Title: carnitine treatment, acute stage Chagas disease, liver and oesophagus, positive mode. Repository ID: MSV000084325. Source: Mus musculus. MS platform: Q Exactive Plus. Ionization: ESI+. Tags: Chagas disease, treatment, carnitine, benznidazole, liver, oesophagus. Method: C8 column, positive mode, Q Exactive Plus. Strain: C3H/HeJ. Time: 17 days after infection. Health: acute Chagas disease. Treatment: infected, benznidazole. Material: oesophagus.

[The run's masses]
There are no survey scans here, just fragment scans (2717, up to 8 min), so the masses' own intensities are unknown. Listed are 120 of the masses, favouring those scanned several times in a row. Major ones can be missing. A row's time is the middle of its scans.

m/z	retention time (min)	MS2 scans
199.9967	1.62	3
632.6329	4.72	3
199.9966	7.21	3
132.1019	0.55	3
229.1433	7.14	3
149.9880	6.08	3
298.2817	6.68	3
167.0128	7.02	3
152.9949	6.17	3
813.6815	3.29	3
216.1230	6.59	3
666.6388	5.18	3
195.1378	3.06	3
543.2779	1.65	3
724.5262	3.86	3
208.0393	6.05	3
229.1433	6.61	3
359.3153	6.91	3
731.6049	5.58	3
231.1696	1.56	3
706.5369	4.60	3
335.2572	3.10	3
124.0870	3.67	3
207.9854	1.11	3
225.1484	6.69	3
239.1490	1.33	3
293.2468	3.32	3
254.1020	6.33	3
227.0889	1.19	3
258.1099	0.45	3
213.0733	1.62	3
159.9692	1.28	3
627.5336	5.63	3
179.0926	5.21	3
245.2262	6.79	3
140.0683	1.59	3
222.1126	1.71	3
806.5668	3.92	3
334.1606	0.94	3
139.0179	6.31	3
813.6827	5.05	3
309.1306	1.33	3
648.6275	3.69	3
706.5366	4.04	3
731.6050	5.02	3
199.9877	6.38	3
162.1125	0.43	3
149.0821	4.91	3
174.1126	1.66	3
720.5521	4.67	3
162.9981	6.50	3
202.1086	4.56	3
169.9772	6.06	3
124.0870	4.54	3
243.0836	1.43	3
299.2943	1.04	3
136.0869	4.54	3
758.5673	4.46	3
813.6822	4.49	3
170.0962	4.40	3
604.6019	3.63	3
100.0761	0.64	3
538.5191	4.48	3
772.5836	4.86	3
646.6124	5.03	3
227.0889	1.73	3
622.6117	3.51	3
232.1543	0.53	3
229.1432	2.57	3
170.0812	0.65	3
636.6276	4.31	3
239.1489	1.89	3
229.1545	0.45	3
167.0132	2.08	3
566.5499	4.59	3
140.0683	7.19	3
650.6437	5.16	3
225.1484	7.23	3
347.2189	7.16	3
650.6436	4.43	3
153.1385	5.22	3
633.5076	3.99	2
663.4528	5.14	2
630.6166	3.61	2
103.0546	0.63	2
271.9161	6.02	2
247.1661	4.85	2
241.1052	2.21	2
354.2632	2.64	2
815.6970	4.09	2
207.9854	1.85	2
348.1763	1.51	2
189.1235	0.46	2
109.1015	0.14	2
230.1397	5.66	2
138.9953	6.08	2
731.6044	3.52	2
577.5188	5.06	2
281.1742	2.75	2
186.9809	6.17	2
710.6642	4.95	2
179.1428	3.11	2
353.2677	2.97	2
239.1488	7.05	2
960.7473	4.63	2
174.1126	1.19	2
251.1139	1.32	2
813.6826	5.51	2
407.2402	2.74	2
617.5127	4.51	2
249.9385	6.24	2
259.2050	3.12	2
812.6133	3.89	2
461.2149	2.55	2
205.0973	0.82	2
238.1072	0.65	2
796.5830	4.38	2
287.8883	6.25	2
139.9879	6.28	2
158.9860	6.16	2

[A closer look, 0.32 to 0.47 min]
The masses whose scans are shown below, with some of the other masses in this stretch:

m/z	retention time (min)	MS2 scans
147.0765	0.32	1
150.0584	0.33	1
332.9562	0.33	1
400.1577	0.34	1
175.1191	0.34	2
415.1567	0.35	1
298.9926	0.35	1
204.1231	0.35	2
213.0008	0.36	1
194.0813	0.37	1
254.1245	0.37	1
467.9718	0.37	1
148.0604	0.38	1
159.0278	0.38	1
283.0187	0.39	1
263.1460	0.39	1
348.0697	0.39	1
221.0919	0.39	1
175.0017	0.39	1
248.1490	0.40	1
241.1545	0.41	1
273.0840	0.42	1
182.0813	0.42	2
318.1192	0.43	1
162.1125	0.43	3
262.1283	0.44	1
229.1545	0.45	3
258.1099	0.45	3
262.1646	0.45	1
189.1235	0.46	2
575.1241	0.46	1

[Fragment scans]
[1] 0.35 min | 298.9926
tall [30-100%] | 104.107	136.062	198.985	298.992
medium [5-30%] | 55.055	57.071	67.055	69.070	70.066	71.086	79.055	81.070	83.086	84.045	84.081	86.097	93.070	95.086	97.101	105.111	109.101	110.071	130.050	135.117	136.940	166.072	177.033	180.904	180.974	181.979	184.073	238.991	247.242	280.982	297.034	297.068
Losses from the precursor: C6H10O5 to 136.940. Low-mass fragments fit 97.101 C7H13+, 95.086 C7H11+, 93.070 C7H9+, 86.097 C5H12N+, 84.081 C5H10N+, 84.045 C4H6NO+, 83.086 C6H11+, 81.070 C6H9+, 79.055 C6H7+, 71.086 C5H11+, 70.066 C4H8N+, 69.070 C5H9+, 67.055 C5H7+, 57.071 C4H9+, 55.055 C4H7+. Commonly read as 84.081 (lysine or pipecolate immonium), 84.045 (glutamate or glutamine fragment), 70.066 (proline immonium), though other structures fit. No confident formula. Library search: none.

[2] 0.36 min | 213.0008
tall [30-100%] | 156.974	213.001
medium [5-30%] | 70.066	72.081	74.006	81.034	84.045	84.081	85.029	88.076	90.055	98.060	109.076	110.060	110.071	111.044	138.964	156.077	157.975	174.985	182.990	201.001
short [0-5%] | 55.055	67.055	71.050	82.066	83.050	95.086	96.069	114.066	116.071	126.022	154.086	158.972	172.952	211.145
Losses from the precursor: CH2O to 182.990. Low-mass fragments fit 85.029 C4H5O2+. No confident formula. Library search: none.

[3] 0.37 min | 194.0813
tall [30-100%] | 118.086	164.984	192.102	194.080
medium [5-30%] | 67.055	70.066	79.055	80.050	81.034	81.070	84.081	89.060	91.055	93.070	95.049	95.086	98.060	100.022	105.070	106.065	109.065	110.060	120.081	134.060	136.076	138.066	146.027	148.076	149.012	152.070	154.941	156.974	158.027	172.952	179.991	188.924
Likely formula C10H11NO3 ([M+H]+, ion C10H12NO3+).
Assigned peaks: 67.055: C5H7+; 70.066: C4H8N+; 79.055: C6H7+; 80.050: C5H6N+; 81.034: C5H5O+; 81.070: C6H9+; 89.060: C4H9O2+; 91.055: C7H7+; 93.070: C7H9+; 95.049: C6H7O+ loss of C4H5NO2; 95.086: C7H11+ loss of C3HNO3; 98.060: C5H8NO+ loss of C5H4O2; 105.070: C8H9+ loss of C2H3NO3; 106.065: C7H8N+ loss of C3H4O3; 109.065: C7H9O+ loss of C3H3NO2; 110.060: C6H8NO+ loss of C4H4O2; 120.081: C8H10N+ loss of C2H2O3; 134.060: C8H8NO+ loss of C2H4O2; 136.076: C8H10NO+ loss of C2H2O2; 148.076: C9H10NO+ loss of CH2O2; 152.070: C8H10NO2+ loss of C2H2O; 194.080: C10H12NO3+ (precursor)

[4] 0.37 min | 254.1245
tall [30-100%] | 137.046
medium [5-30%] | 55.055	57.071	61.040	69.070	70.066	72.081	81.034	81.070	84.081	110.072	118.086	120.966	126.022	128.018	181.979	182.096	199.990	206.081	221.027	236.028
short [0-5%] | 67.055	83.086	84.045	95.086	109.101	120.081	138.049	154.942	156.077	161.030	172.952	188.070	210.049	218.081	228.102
Tentative composition C10H16N5O3+. A better scan would help confirm this.
Candidates for C10H12N4O3 [M+NH4]+, with the chance of each: 0.24 Didanosine, O=c1nc[nH]c2c1ncn2C1CCC(CO)O1; 0.76 other
Assigned peaks: 55.055: C4H7+; 57.071: C4H9+; 67.055: C5H7+; 69.070: C5H9+; 70.066: C4H8N+; 72.081: C4H10N+; 81.034: C5H5O+; 81.070: C6H9+; 84.081: C5H10N+; 95.086: C7H11+; 110.072: C5H8N3+; 118.086: C5H12NO2+; 137.046: C5H5N4O+; 156.077: C6H10N3O2+ loss of C4H6N2O

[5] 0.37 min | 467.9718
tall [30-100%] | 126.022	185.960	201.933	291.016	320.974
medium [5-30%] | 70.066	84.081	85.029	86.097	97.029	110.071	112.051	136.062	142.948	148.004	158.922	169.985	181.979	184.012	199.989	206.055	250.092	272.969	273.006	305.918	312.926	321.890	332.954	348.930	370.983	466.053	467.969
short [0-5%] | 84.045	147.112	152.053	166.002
Low-mass fragments fit 112.051 C4H6N3O+, 110.071 C5H8N3+, 97.029 C5H5O2+, 86.097 C5H12N+, 85.029 C4H5O2+, 84.081 C5H10N+, 70.066 C4H8N+. Commonly read as 84.081 (lysine or pipecolate immonium), 70.066 (proline immonium), though other structures fit. No confident formula. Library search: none.

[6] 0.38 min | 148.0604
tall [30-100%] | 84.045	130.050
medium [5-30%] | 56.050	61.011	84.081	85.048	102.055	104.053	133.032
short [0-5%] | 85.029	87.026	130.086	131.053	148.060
C5H9NO4, seen as [M+H]+; assigned to glutamic acid, NC(CCC(=O)O)C(=O)O. Likely class: Carboxylic acids and derivatives.
Candidates for C5H9NO4 [M+H]+, with the chance of each: 0.98 glutamic acid, NC(CCC(=O)O)C(=O)O; 0.02 other
Assigned peaks: 56.050: C3H6N+ loss of C2H4O4; 84.045: C4H6NO+ loss of CH2O2 + H2O; 102.055: C4H8NO2+ loss of CH2O2; 130.050: C5H8NO3+ loss of H2O; 148.060: C5H10NO4+ (precursor)

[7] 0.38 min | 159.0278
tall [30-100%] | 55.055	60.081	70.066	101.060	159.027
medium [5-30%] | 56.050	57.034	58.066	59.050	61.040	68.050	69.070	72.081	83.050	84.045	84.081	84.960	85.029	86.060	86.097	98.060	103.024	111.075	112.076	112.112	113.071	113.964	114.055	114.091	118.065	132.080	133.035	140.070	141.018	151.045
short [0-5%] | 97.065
Losses from the precursor: C2H2O3 to 85.029. Low-mass fragments fit 85.029 C4H5O2+, 83.050 C5H7O+, 59.050 C3H7O+, 57.034 C3H5O+, 55.055 C4H7+. Commonly read as 85.029 (the acylcarnitine marker), though other structures fit. No confident formula. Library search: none.

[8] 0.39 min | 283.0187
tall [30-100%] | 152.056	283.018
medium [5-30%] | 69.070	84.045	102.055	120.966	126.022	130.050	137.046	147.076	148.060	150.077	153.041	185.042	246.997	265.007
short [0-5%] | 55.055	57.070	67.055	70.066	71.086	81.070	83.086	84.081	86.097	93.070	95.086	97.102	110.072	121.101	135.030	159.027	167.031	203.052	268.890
Likely formula C6H13O9P ([M+Na]+, ion C6H13NaO9P+). Much of the strong signal is not assigned to this ion.

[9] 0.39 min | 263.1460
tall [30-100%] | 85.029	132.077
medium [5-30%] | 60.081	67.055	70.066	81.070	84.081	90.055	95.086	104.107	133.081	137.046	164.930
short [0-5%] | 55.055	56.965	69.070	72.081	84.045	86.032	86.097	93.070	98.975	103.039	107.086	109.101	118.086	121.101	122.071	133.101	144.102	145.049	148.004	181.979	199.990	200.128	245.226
Tentative composition C8H19N6O4+. A better scan would help confirm this.
Assigned peaks: 60.081: C3H10N+; 70.066: C4H8N+; 84.045: C4H6NO+; 84.081: C5H10N+; 85.029: C4H5O2+; 90.055: C3H8NO2+; 104.107: C5H14NO+; 122.071: C6H8N3+; 132.077: C4H10N3O2+; 137.046: C5H5N4O+

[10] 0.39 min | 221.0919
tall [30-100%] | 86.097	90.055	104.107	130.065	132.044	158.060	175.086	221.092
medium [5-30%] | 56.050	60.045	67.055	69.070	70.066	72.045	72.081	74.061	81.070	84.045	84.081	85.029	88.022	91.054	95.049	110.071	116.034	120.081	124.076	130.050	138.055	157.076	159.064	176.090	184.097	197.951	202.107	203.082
Likely formula C11H12N2O3 ([M+H]+, ion C11H13N2O3+). A better scan would help confirm this.
Candidates for C11H12N2O3 [M+H]+, with the chance of each: 0.41 Oxindolylalanine, NC(CC1C(=O)Nc2ccccc21)C(=O)O; 0.05 O=C(O)C1CC2c3ccccc3NOC2N1; 0.54 other
Assigned peaks: 56.050: C3H6N+; 60.045: C2H6NO+; 67.055: C5H7+; 69.070: C5H9+; 70.066: C4H8N+; 72.045: C3H6NO+; 74.061: C3H8NO+; 81.070: C6H9+; 84.045: C4H6NO+; 84.081: C5H10N+; 85.029: C4H5O2+; 90.055: C3H8NO2+; 91.054: C7H7+; 95.049: C6H7O+; 116.034: C4H6NO3+; 120.081: C8H10N+; 124.076: C7H10NO+ loss of C4H3NO2; 130.050: C5H8NO3+ loss of C6H5N; 130.065: C9H8N+ loss of C2H5NO3; 132.044: C8H6NO+ loss of C3H7NO2; 138.055: C7H8NO2+ loss of C4H5NO; 157.076: C10H9N2+ loss of CH2O2 + H2O; 158.060: C10H8NO+ loss of CH5NO2; 175.086: C10H11N2O+ loss of CH2O2; 203.082: C11H11N2O2+ loss of H2O; 221.092: C11H13N2O3+ (precursor)

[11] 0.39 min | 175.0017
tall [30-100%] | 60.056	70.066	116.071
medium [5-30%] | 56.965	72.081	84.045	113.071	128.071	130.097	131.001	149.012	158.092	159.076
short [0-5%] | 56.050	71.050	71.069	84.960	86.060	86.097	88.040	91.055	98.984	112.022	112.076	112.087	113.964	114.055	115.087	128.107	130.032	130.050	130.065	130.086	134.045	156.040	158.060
No confident formula. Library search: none.

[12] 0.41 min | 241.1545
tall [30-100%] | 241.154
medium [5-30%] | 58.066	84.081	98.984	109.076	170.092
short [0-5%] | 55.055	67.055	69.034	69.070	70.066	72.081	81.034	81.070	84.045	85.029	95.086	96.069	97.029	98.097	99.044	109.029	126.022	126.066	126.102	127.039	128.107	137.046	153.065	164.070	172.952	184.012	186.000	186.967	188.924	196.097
Losses from the precursor: C2H7N to 196.097. Low-mass fragments fit 170.092 C7H12N3O2+, 109.076 C6H9N2+, 109.029 C6H5O2+, 99.044 C5H7O2+, 98.097 C6H12N+, 97.029 C5H5O2+, 95.086 C7H11+, 85.029 C4H5O2+, 84.081 C5H10N+, 84.045 C4H6NO+, 81.070 C6H9+, 81.034 C5H5O+, 72.081 C4H10N+, 70.066 C4H8N+, 69.070 C5H9+, 69.034 C4H5O+, 67.055 C5H7+, 58.066 C3H8N+, 55.055 C4H7+. Commonly read as 84.081 (lysine or pipecolate immonium), 84.045 (glutamate or glutamine fragment), 70.066 (proline immonium), though other structures fit. Tentative formulas, best first: C12H21N2O3+, score 0.35. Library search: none.

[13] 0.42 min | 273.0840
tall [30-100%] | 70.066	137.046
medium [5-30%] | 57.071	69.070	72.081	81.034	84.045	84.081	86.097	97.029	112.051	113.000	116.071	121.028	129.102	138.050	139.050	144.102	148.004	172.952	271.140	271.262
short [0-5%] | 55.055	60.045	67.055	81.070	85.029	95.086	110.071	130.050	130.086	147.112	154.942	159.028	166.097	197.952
The ion at 137.046 would be the monomer if this is a proton-bound dimer. Low-mass fragments fit 139.050 C6H7N2O2+, 116.071 C5H10NO2+, 112.051 C4H6N3O+, 97.029 C5H5O2+, 86.097 C5H12N+, 84.081 C5H10N+, 84.045 C4H6NO+, 81.034 C5H5O+, 72.081 C4H10N+, 70.066 C4H8N+, 69.070 C5H9+, 57.071 C4H9+. Commonly read as 70.066 (proline immonium), though other structures fit. No confident formula. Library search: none.

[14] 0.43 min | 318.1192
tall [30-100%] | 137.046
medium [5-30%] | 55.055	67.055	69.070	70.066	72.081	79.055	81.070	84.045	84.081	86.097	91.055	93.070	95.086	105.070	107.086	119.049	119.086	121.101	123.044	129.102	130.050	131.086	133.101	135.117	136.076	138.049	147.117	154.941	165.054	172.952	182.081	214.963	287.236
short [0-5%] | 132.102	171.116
Low-mass fragments fit 135.117 C10H15+, 130.050 C5H8NO3+, 107.086 C8H11+, 105.070 C8H9+, 95.086 C7H11+, 93.070 C7H9+, 91.055 C7H7+, 86.097 C5H12N+, 84.081 C5H10N+, 84.045 C4H6NO+, 81.070 C6H9+, 79.055 C6H7+, 72.081 C4H10N+, 70.066 C4H8N+, 69.070 C5H9+, 67.055 C5H7+, 55.055 C4H7+. Commonly read as 86.097 (leucine or isoleucine immonium), 84.081 (lysine or pipecolate immonium), though other structures fit. No confident formula. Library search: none.

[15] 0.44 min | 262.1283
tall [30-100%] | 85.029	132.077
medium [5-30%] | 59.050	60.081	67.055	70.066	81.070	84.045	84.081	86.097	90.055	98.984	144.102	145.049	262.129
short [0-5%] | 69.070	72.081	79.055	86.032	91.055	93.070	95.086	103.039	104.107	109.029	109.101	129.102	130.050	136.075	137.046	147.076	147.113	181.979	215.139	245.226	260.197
[M+H]+ of CAR 4:1;O2, C11H19NO6 (rule-based lipid annotation).
Assigned peaks: 59.050: C3H7O+; 60.081: C3H10N+; 67.055: C5H7+; 70.066: C4H8N+; 81.070: C6H9+; 84.045: C4H6NO+; 84.081: C5H10N+; 85.029: C4H5O2+; 86.097: C5H12N+; 90.055: C3H8NO2+; 95.086: C7H11+; 130.050: C5H8NO3+; 144.102: C7H14NO2+; 145.049: C6H9O4+; 262.129: C11H20NO6+ (precursor)

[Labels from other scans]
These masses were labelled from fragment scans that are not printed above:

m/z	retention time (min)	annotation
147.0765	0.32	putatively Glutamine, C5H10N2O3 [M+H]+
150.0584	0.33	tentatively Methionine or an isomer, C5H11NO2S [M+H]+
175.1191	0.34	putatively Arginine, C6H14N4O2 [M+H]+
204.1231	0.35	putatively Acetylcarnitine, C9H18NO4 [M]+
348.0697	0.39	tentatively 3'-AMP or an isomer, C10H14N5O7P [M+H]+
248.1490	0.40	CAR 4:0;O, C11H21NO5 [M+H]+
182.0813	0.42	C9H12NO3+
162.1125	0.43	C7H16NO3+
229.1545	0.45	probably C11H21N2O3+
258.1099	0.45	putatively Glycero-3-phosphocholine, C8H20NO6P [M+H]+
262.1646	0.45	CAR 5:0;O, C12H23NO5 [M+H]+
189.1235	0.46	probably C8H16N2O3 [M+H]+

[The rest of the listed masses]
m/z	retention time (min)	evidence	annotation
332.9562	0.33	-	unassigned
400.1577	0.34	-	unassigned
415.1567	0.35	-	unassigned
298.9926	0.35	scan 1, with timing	probably [M+K]+ of the molecule that gives 283.0187 (C6H13O9P)
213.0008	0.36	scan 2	unassigned
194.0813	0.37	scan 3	probably C10H11NO3 [M+H]+
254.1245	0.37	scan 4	tentatively C10H16N5O3+
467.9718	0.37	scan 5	unassigned
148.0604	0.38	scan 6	glutamic acid, C5H9NO4 [M+H]+
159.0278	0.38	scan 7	unassigned
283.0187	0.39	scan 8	probably C6H13O9P [M+Na]+ (the spectrum may be mixed)
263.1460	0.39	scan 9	tentatively C8H19N6O4+
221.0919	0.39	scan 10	probably C11H12N2O3 [M+H]+
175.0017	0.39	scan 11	unassigned
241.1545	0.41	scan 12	unassigned
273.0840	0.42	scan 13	unassigned
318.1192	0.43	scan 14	unassigned
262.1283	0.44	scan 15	CAR 4:1;O2, C11H19NO6 [M+H]+
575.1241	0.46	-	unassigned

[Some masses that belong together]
- At 0.39 min, 2 masses probably come from one molecule, C6H13O9P: 283.0187 [M+Na]+ and 298.9926 [M+K]+.